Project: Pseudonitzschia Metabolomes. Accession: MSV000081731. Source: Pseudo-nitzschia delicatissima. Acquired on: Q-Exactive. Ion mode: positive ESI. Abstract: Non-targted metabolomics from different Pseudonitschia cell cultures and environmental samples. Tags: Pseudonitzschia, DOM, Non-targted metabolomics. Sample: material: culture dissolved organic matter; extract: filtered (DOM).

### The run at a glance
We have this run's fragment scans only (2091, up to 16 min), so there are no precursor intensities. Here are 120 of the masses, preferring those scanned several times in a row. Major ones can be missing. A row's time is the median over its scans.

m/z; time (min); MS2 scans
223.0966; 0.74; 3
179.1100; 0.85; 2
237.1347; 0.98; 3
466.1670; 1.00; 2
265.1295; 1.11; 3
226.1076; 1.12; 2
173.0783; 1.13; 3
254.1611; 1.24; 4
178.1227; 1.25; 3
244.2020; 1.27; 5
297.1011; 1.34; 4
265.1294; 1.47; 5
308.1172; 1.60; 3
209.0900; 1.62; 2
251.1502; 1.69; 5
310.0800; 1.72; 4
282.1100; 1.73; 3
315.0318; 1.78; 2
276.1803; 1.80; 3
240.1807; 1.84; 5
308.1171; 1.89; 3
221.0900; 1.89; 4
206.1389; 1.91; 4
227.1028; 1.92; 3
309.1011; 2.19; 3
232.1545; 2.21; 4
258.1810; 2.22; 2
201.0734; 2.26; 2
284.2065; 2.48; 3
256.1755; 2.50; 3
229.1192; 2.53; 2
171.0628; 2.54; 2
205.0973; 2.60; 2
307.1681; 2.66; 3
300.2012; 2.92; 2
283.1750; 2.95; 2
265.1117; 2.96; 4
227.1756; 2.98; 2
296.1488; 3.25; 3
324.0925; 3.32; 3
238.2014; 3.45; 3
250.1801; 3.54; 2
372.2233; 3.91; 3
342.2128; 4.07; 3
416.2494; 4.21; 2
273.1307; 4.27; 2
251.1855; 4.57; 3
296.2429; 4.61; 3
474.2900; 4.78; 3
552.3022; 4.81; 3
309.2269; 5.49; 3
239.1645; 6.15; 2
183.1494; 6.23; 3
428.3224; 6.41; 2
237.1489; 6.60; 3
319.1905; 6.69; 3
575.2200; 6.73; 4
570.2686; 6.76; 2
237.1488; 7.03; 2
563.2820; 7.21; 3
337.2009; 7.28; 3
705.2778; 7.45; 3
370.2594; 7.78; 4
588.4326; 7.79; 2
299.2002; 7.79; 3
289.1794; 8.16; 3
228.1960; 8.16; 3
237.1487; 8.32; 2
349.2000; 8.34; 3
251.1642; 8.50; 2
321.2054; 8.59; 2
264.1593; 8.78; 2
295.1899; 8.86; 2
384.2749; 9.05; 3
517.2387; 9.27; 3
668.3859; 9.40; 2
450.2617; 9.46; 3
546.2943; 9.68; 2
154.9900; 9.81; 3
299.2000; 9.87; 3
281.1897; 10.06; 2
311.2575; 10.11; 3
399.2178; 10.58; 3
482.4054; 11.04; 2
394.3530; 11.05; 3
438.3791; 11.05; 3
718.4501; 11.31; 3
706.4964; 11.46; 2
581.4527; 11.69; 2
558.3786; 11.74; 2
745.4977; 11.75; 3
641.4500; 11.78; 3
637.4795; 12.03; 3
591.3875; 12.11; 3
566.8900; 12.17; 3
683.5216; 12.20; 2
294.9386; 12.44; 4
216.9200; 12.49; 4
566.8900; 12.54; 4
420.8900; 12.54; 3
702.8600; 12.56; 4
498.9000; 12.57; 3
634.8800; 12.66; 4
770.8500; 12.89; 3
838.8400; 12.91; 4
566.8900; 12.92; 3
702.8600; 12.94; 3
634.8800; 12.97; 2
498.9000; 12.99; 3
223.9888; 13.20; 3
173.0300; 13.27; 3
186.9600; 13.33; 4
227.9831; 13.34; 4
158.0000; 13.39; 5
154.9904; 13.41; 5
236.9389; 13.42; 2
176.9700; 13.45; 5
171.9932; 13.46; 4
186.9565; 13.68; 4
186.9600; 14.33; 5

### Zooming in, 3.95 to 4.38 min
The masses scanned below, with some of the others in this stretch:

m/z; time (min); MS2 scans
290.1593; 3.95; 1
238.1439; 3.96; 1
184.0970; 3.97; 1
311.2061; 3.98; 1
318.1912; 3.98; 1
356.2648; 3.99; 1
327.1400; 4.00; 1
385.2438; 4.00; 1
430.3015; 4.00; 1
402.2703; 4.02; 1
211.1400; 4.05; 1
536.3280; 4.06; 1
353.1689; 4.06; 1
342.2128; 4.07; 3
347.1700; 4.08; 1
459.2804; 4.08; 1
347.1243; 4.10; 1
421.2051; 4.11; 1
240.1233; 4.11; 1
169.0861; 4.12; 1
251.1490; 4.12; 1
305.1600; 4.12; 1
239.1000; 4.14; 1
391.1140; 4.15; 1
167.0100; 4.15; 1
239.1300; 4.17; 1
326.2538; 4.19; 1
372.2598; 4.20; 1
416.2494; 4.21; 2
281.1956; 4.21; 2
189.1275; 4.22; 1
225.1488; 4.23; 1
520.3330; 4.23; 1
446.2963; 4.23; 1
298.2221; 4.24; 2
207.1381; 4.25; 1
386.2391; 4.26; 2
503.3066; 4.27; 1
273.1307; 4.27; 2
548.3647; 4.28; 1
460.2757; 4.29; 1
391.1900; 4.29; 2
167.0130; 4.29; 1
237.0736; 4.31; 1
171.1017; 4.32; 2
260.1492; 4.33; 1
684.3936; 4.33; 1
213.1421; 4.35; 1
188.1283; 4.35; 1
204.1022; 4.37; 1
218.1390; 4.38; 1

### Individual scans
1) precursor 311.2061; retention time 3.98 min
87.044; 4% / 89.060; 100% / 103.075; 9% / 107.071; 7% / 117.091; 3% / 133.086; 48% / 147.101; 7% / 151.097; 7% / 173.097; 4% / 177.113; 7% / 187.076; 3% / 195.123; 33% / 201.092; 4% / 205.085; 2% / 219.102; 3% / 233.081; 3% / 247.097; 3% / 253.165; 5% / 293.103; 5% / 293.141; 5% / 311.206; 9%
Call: Ion C14H31O7+, likely [M+H]+ of C14H30O7; structure open.
Peak assignments:
m/z 89.060 C4H9O2+
m/z 103.075 C5H11O2+
m/z 107.071 C4H11O3+
m/z 133.086 C6H13O3+
m/z 147.101 C7H15O3+
m/z 151.097 C6H15O4+
m/z 177.113 C8H17O4+
m/z 195.123 C8H19O5+
m/z 253.165 C11H25O6+ loss of C3H6O
m/z 311.206 C14H31O7+ (precursor)

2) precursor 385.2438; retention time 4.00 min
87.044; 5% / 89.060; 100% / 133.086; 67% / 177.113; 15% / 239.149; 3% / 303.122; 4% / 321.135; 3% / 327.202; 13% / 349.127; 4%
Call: Ion C17H37O9+, likely [M+H]+ of C17H36O9; structure open. Class: Organooxygen compounds.
Ranked candidates for C17H36O9 [M+H]+:
COCCOCCOCCOCCOCCOCCOCCOCCO: 15%
CC(CO)OCCOCCOCCOCCOCCOCCOCCO (in silico): 8%
CC(O)COCCOCCOCCOCCOCCOCCOCCO: 5%
OCCCOCCOCCOCCOCCOCCOCCOCCO (in silico): 3%
other: 69%
Peak assignments:
m/z 87.044 C4H7O2+
m/z 89.060 C4H9O2+
m/z 133.086 C6H13O3+
m/z 177.113 C8H17O4+
m/z 327.202 C14H31O8+ loss of C3H6O

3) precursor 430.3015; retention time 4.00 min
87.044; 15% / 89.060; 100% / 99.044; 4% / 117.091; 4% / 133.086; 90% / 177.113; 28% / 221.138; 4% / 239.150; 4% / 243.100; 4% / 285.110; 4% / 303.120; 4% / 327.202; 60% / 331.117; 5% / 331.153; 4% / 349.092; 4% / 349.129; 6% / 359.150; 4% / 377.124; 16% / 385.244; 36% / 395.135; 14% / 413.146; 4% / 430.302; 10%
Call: Tentative composition C19H44NO9+.
Ranked candidates for C19H40O9 [M+NH4]+:
CC(C)OCCOCCOCCOCCOCCOCCOCCOCCO: 12%
CCCOCCOCCOCCOCCOCCOCCOCCOCCO: 4%
other: 84%
Peak assignments:
m/z 87.044 C4H7O2+
m/z 89.060 C4H9O2+
m/z 117.091 C6H13O2+
m/z 133.086 C6H13O3+
m/z 177.113 C8H17O4+
m/z 221.138 C10H21O5+
m/z 239.150 C10H23O6+
m/z 327.202 C14H31O8+
m/z 385.244 C17H37O9+ loss of C2H7N
m/z 430.302 C19H44NO9+ (precursor)

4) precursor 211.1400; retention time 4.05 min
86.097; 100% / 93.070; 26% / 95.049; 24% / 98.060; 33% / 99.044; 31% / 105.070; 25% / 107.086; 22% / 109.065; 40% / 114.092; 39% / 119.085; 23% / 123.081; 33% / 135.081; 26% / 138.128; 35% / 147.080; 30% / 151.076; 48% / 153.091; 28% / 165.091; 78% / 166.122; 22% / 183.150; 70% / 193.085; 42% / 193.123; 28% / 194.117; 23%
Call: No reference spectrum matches. No confident formula. Fragments with one fitting formula: 138.128 C9H16N+, 114.092 C6H12NO+, 86.097 C5H12N+. Possible markers: 86.097 (leucine or isoleucine immonium).

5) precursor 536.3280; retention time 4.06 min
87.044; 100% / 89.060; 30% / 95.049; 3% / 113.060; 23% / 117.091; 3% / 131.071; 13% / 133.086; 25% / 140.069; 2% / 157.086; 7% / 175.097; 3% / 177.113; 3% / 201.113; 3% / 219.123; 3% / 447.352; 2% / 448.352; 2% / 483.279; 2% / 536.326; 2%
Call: Ion C22H50NO13+, likely [M+NH4]+ of C22H46O13; structure open.
Peak assignments:
m/z 87.044 C4H7O2+
m/z 89.060 C4H9O2+
m/z 113.060 C6H9O2+
m/z 131.071 C6H11O3+
m/z 133.086 C6H13O3+
m/z 157.086 C8H13O3+
m/z 536.326 C22H50NO13+ (precursor)

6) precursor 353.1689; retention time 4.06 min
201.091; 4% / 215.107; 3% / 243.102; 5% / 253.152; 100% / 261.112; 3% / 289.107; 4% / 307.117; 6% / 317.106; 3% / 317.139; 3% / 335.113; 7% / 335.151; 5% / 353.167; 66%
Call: Tentative composition C15H26N2NaO6+.
Peak assignments:
m/z 253.152 C11H22N2NaO3+
m/z 353.167 C15H26N2NaO6+ (precursor)

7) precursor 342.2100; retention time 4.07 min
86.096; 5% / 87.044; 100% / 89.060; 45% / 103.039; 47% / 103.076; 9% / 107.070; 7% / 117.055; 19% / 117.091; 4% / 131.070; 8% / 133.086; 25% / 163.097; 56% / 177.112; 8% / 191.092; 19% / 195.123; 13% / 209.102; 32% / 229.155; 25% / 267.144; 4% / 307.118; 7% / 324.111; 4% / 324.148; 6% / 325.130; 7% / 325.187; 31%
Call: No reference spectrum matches. No confident formula. Fragments with one fitting formula: 133.086 C6H13O3+, 131.070 C6H11O3+, 117.055 C5H9O3+, 107.070 C4H11O3+, 103.076 C5H11O2+, 103.039 C4H7O3+, 89.060 C4H9O2+, 87.044 C4H7O2+, 86.096 C5H12N+. Possible markers: 133.086 (polyethylene glycol unit), 89.060 (polyethylene glycol unit).

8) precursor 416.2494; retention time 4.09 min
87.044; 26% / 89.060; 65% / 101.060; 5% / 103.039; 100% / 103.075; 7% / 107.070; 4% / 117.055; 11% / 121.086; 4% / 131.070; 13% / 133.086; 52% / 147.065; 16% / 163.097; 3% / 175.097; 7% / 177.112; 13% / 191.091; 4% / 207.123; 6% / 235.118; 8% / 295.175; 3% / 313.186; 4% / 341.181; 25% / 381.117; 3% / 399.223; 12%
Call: Ion C17H38NO10+, likely [M+NH4]+ of C17H34O10; structure open.
Ranked candidates for C17H34O10 [M+NH4]+:
COC(=O)COCCOCCOCCOCCOCCOCCOCCO: 37%
O=C(O)CCOCCOCCOCCOCCOCCOCCOCCO: 7%
other: 56%
Peak assignments:
m/z 87.044 C4H7O2+
m/z 89.060 C4H9O2+
m/z 101.060 C5H9O2+
m/z 103.039 C4H7O3+
m/z 103.075 C5H11O2+
m/z 107.070 C4H11O3+
m/z 117.055 C5H9O3+
m/z 121.086 C5H13O3+
m/z 131.070 C6H11O3+
m/z 133.086 C6H13O3+
m/z 147.065 C6H11O4+
m/z 175.097 C8H15O4+
m/z 177.112 C8H17O4+
m/z 191.091 C8H15O5+
m/z 207.123 C9H19O5+
m/z 341.181 C14H29O9+ loss of C3H9NO
m/z 399.223 C17H35O10+ loss of NH3

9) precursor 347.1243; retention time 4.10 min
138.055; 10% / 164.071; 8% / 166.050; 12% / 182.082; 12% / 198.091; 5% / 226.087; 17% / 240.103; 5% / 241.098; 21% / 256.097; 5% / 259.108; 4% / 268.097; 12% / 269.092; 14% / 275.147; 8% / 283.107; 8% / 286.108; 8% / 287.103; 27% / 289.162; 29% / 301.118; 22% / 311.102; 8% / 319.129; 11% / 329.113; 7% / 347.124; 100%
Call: Ion C17H19N2O6+, likely [M+H]+ of C17H18N2O6; structure open.
Peak assignments:
m/z 138.055 C7H8NO2+
m/z 164.071 C9H10NO2+
m/z 166.050 C8H8NO3+
m/z 182.082 C9H12NO3+
m/z 198.091 C13H12NO+
m/z 226.087 C14H12NO2+
m/z 240.103 C15H14NO2+
m/z 241.098 C14H13N2O2+
m/z 256.097 C15H14NO3+ loss of C2H5NO3
m/z 259.108 C14H15N2O3+ loss of C3H4O3
m/z 268.097 C16H14NO3+ loss of CH5NO3
m/z 269.092 C15H13N2O3+ loss of C2H6O3
m/z 286.108 C16H16NO4+ loss of CH3NO2
m/z 287.103 C15H15N2O4+ loss of C2H4O2
m/z 301.118 C16H17N2O4+ loss of CH2O2
m/z 311.102 C17H15N2O4+ loss of 2 H2O
m/z 319.129 C16H19N2O5+ loss of CO
m/z 329.113 C17H17N2O5+ loss of H2O
m/z 347.124 C17H19N2O6+ (precursor)

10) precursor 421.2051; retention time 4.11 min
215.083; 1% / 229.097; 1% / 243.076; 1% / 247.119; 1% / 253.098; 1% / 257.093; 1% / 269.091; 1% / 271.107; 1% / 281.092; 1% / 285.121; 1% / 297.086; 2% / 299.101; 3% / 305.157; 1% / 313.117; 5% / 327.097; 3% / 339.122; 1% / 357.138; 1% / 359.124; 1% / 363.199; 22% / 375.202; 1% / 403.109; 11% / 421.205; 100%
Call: Ion formula C17H34NaO10+; adduct and structure open. This ion alone may not settle the call.

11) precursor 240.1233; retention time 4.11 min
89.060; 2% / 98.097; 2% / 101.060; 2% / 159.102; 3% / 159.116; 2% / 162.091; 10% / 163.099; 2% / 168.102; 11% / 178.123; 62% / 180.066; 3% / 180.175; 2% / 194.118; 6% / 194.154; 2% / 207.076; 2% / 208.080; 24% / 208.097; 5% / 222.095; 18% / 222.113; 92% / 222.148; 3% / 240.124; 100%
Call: Ion formula C12H18NO4+; adduct and structure open.
Peak assignments:
m/z 162.091 C10H12NO+ loss of C2H6O3
m/z 168.102 C9H14NO2+ loss of C3H4O2
m/z 178.123 C11H16NO+ loss of CH2O3
m/z 194.118 C11H16NO2+ loss of CH2O2
m/z 208.097 C11H14NO3+ loss of CH4O
m/z 222.113 C12H16NO3+ loss of H2O
m/z 240.124 C12H18NO4+ (precursor)

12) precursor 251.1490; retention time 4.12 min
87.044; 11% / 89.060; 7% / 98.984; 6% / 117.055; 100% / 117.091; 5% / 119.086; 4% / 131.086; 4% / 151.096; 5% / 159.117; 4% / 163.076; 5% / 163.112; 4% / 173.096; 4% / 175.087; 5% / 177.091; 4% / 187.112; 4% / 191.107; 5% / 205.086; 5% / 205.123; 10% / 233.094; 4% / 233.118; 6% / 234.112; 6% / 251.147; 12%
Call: Ion C11H23O6+, likely [M+H]+ of C11H22O6; structure open.
Ranked candidates for C11H22O6 [M+H]+:
2-[2-(2-ethoxyethoxy)ethoxy]ethyl 2-methoxyacetate, CCOCCOCCOCCOC(=O)COC: 7%
methyl 2-[2-[2-(2-ethoxyethoxy)ethoxy]ethoxy]acetate, CCOCCOCCOCCOCC(=O)OC: 3%
other: 90%
Peak assignments:
m/z 87.044 C4H7O2+
m/z 89.060 C4H9O2+
m/z 117.055 C5H9O3+
m/z 117.091 C6H13O2+
m/z 119.086 C9H11+
m/z 131.086 C10H11+
m/z 151.096 C6H15O4+
m/z 163.076 C10H11O2+
m/z 251.147 C11H23O6+ (precursor)

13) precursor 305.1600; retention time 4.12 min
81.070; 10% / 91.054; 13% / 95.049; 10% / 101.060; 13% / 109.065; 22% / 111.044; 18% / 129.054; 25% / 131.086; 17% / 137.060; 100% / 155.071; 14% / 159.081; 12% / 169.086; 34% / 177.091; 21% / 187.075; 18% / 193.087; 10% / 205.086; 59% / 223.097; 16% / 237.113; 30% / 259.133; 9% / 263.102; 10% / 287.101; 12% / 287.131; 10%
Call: Tentative composition C14H25O7+. This ion alone may not settle the call.
Peak assignments:
m/z 81.070 C6H9+
m/z 91.054 C7H7+
m/z 95.049 C6H7O+
m/z 101.060 C5H9O2+
m/z 109.065 C7H9O+
m/z 111.044 C6H7O2+
m/z 129.054 C6H9O3+
m/z 131.086 C10H11+
m/z 137.060 C8H9O2+
m/z 155.071 C8H11O3+
m/z 159.081 C11H11O+
m/z 169.086 C9H13O3+
m/z 177.091 C11H13O2+
m/z 187.075 C12H11O2+
m/z 193.087 C11H13O3+
m/z 205.086 C12H13O3+
m/z 223.097 C12H15O4+
m/z 237.113 C13H17O4+

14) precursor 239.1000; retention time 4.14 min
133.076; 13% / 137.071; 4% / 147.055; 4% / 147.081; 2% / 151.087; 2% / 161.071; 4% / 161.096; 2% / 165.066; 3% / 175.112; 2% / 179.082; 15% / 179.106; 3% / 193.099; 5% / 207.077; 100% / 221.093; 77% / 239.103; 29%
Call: Ion C11H15N2O4+, likely [M+H]+ of C11H14N2O4; structure open.
Peak assignments:
m/z 133.076 C8H9N2+
m/z 137.071 C7H9N2O+
m/z 147.055 C8H7N2O+ loss of C3H8O3
m/z 161.071 C9H9N2O+ loss of C2H6O3
m/z 179.082 C9H11N2O2+ loss of C2H4O2
m/z 207.077 C10H11N2O3+ loss of CH4O
m/z 221.093 C11H13N2O3+ loss of H2O
m/z 239.103 C11H15N2O4+ (precursor)

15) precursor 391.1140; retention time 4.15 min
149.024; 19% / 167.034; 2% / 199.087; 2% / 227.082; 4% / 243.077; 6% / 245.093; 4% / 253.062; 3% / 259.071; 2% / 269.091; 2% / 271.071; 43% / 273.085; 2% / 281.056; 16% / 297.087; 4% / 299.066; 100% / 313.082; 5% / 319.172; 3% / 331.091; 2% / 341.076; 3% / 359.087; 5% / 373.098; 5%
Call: Ion C18H19N2O8+, likely [M+H]+ of C18H18N2O8; structure open.
Peak assignments:
m/z 149.024 C8H5O3+
m/z 243.077 C13H11N2O3+
m/z 271.071 C14H11N2O4+
m/z 281.056 C15H9N2O4+
m/z 299.066 C15H11N2O5+ loss of C3H8O3
m/z 313.082 C16H13N2O5+ loss of C2H6O3
m/z 359.087 C17H15N2O7+ loss of CH4O

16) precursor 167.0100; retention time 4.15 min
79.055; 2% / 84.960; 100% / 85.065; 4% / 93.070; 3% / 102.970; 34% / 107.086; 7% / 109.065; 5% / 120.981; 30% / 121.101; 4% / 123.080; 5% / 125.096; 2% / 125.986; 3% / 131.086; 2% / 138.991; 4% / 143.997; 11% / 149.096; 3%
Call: Likely calcium adduct ion: CaC3H8N2O2Na+.

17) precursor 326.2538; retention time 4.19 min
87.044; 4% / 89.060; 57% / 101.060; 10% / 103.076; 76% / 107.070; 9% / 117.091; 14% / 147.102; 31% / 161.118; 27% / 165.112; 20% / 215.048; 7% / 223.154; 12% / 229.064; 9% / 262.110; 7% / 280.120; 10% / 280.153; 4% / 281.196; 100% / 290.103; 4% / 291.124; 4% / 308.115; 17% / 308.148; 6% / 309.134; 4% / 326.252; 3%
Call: Tentative composition C15H36NO6+.
Peak assignments:
m/z 87.044 C4H7O2+
m/z 89.060 C4H9O2+
m/z 101.060 C5H9O2+
m/z 103.076 C5H11O2+
m/z 107.070 C4H11O3+
m/z 117.091 C6H13O2+
m/z 147.102 C7H15O3+
m/z 161.118 C8H17O3+
m/z 165.112 C7H17O4+
m/z 223.154 C10H23O5+
m/z 281.196 C13H29O6+ loss of C2H7N
m/z 326.252 C15H36NO6+ (precursor)

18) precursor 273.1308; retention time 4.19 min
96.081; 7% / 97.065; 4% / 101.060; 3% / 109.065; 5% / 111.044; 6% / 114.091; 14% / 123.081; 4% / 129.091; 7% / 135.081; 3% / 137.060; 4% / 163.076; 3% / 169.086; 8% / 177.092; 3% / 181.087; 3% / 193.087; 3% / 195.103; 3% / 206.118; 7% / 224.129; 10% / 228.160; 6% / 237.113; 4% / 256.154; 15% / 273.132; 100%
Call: Tentative composition C11H22NaO6+. This ion alone may not settle the call.

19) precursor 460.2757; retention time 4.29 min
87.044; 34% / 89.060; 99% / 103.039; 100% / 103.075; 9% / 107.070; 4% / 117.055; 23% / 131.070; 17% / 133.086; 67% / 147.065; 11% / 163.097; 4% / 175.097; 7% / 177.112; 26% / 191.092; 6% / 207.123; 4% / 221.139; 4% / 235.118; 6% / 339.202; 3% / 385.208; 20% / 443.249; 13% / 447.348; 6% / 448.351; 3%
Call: Ion C19H42NO11+, likely [M+NH4]+ of C19H38O11; structure open. Class: Carboxylic acids and derivatives.
Ranked candidates for C19H38O11 [M+NH4]+:
O=C(O)CCOCCOCCOCCOCCOCCOCCOCCOCCO: 11%
COC(=O)COCCOCCOCCOCCOCCOCCOCCOCCO: 9%
other: 80%
Peak assignments:
m/z 87.044 C4H7O2+
m/z 89.060 C4H9O2+
m/z 103.039 C4H7O3+
m/z 103.075 C5H11O2+
m/z 117.055 C5H9O3+
m/z 131.070 C6H11O3+
m/z 133.086 C6H13O3+
m/z 147.065 C6H11O4+
m/z 163.097 C7H15O4+
m/z 175.097 C8H15O4+
m/z 177.112 C8H17O4+
m/z 191.092 C8H15O5+
m/z 207.123 C9H19O5+
m/z 221.139 C10H21O5+
m/z 235.118 C10H19O6+
m/z 385.208 C16H33O10+ loss of C3H9NO
m/z 443.249 C19H39O11+ loss of NH3

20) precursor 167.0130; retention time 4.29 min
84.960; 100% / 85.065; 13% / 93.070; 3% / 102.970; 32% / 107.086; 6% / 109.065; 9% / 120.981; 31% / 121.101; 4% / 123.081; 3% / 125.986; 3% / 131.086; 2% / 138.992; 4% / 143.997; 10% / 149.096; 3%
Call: Likely inorganic or metal-containing ion.

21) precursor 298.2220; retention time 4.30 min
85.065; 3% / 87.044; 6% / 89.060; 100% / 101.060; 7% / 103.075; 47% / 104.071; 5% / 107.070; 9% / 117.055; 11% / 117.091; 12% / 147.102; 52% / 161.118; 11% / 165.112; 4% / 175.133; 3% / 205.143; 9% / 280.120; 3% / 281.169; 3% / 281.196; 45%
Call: Ion C13H32NO6+, likely [M+NH4]+ of C13H28O6; structure open. Class: Organooxygen compounds.
Ranked candidates for C13H28O6 [M+NH4]+:
OCCCOCCCOCCCOCCOCCO (in silico): 9%
OCCCOCC(COCCCO)COCCCO: 3%
COCCOCCCOCCOCCOCCOC (in silico): 3%
OCCCOCCCOCCOCCOCCCO (in silico): 3%
other: 82%
Peak assignments:
m/z 87.044 C4H7O2+
m/z 89.060 C4H9O2+
m/z 101.060 C5H9O2+
m/z 103.075 C5H11O2+
m/z 107.070 C4H11O3+
m/z 117.055 C5H9O3+
m/z 117.091 C6H13O2+
m/z 147.102 C7H15O3+
m/z 161.118 C8H17O3+
m/z 205.143 C10H21O4+
m/z 281.196 C13H29O6+ loss of NH3

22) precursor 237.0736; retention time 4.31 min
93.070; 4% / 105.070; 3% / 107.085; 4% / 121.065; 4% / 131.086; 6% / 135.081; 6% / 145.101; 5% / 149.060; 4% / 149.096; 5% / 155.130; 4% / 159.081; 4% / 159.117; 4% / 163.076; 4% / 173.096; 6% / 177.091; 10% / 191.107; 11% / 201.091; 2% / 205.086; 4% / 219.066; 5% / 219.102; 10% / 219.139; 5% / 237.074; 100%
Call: Ion formula C10H14NaO5+; adduct and structure open. This ion alone may not settle the call.

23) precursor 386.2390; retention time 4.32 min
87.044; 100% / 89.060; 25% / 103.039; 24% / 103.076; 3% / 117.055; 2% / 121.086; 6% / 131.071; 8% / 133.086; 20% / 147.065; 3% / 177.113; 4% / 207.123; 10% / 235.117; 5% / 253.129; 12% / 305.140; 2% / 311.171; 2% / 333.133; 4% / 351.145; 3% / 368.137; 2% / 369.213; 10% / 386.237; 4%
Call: Ion C16H36NO9+, likely [M+NH4]+ of C16H32O9; structure open.
Ranked candidates for C16H32O9 [M+NH4]+:
CC(=O)OCCOCCOCCOCCOCCOCCOCCO (in silico): 7%
COC(=O)CCOCCOCCOCCOCCOCCOCCO: 3%
other: 90%
Peak assignments:
m/z 87.044 C4H7O2+
m/z 89.060 C4H9O2+
m/z 103.039 C4H7O3+
m/z 121.086 C5H13O3+
m/z 131.071 C6H11O3+
m/z 133.086 C6H13O3+
m/z 177.113 C8H17O4+
m/z 207.123 C9H19O5+
m/z 253.129 C10H21O7+
m/z 369.213 C16H33O9+ loss of NH3
m/z 386.237 C16H36NO9+ (precursor)

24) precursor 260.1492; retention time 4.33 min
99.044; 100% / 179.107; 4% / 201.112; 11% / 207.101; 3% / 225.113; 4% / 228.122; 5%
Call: Tentative composition C12H22NO5+.
Peak assignments:
m/z 99.044 C5H7O2+
m/z 201.112 C10H17O4+ loss of C2H5NO
m/z 225.113 C12H17O4+ loss of H2O + NH3

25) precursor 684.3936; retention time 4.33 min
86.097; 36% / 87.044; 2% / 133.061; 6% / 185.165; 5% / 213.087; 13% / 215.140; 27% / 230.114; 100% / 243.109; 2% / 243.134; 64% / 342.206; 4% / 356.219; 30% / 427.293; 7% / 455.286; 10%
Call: Ion C31H54N7O10+, likely [M+H]+ of C31H53N7O10; structure open.
Peak assignments:
m/z 86.097 C5H12N+
m/z 133.061 C4H9N2O3+
m/z 185.165 C10H21N2O+
m/z 213.087 C9H13N2O4+
m/z 215.140 C10H19N2O3+
m/z 230.114 C9H16N3O4+
m/z 243.134 C11H19N2O4+
m/z 342.206 C21H28NO3+
m/z 427.293 C21H39N4O5+

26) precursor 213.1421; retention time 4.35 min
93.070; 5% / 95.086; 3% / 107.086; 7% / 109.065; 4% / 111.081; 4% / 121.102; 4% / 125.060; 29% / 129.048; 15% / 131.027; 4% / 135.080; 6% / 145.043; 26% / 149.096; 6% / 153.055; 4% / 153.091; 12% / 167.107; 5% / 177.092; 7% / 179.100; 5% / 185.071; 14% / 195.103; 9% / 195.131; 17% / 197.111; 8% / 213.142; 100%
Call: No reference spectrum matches. No confident formula. Losses from the precursor: H2O to 195.131. Fragments with one fitting formula: 121.102 C9H13+, 107.086 C8H11+, 95.086 C7H11+, 93.070 C7H9+.

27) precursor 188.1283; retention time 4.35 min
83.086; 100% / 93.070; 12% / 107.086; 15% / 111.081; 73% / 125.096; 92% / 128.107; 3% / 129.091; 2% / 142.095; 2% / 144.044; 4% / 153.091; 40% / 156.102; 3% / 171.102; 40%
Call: Ion formula C9H18NO3+; adduct and structure open.
Peak assignments:
m/z 83.086 C6H11+
m/z 93.070 C7H9+
m/z 107.086 C8H11+
m/z 111.081 C7H11O+ loss of C2H7NO2
m/z 125.096 C8H13O+ loss of CH5NO2
m/z 153.091 C9H13O2+ loss of H2O + NH3
m/z 171.102 C9H15O3+ loss of NH3

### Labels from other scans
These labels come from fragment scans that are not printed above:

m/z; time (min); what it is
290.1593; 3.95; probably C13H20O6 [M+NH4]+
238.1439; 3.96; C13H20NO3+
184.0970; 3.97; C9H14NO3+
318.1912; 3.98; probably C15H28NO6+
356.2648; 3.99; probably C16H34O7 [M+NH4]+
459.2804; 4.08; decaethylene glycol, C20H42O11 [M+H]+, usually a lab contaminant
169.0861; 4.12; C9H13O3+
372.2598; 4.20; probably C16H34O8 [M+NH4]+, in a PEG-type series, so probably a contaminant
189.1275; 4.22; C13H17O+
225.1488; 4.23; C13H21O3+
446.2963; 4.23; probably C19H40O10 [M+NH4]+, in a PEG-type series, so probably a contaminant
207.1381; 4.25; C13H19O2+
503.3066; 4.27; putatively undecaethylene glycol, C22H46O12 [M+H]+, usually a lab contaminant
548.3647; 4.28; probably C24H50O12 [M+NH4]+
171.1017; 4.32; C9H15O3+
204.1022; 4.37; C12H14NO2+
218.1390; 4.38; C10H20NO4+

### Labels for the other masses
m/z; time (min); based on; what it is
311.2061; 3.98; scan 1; probably C14H30O7 [M+H]+
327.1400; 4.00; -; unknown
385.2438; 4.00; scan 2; probably C17H36O9 [M+H]+, in a PEG-type series, so probably a contaminant
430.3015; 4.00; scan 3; tentatively C19H44NO9+
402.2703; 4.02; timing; probably [M+NH4]+ of the molecule that gives 385.2438 (C17H36O9), in a PEG-type series, so probably a contaminant
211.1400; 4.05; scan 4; unknown
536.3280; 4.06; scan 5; probably C22H46O13 [M+NH4]+
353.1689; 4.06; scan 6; tentatively C15H26N2NaO6+
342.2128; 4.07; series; probably a PEG-type polymer or detergent, one of a series with steps of C2H4O
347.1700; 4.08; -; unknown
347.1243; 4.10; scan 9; probably C17H18N2O6 [M+H]+
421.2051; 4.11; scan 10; probably C17H34NaO10+
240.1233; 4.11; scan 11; C12H18NO4+
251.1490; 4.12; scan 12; probably C11H22O6 [M+H]+
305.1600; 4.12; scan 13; tentatively C14H25O7+
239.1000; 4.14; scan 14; probably C11H14N2O4 [M+H]+
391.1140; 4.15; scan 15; probably C18H18N2O8 [M+H]+
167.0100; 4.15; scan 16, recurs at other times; probably a calcium adduct ion (perhaps background, or a peak's tail)
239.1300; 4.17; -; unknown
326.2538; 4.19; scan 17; tentatively C15H36NO6+
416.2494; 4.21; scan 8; probably C17H34O10 [M+NH4]+, in a PEG-type series, so probably a contaminant
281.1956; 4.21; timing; probably [M+H]+ of the molecule that gives 298.2221 (C13H28O6), in a PEG-type series, so probably a contaminant
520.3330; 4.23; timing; probably [M+NH4]+ of the molecule that gives 503.3066 (putatively undecaethylene glycol), usually a lab contaminant
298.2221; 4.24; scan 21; probably C13H28O6 [M+NH4]+, in a PEG-type series, so probably a contaminant
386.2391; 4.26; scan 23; probably C16H32O9 [M+NH4]+, in a PEG-type series, so probably a contaminant
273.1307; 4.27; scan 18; tentatively C11H22NaO6+
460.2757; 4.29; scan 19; probably C19H38O11 [M+NH4]+, in a PEG-type series, so probably a contaminant
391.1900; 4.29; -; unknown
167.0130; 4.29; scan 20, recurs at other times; probably an inorganic or metal-containing ion (perhaps background, or a peak's tail)
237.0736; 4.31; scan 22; probably C10H14NaO5+
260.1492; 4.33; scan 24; tentatively C12H22NO5+
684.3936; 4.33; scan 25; probably C31H53N7O10 [M+H]+
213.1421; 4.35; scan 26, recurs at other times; unknown (perhaps background, or a peak's tail)
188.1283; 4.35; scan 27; C9H18NO3+

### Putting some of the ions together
- At 4.00 min, 2 masses probably come from one molecule, C17H36O9, in a PEG-type series, so probably a contaminant: 385.2438 [M+H]+ and 402.2703 [M+NH4]+.
- At 4.24 min, 2 masses probably come from one molecule, C13H28O6, in a PEG-type series, so probably a contaminant: 298.2221 [M+NH4]+ and 281.1956 [M+H]+.
- At 4.27 min, 2 masses probably come from one molecule, putatively undecaethylene glycol (C22H46O12), usually a lab contaminant: 503.3066 [M+H]+ and 520.3330 [M+NH4]+.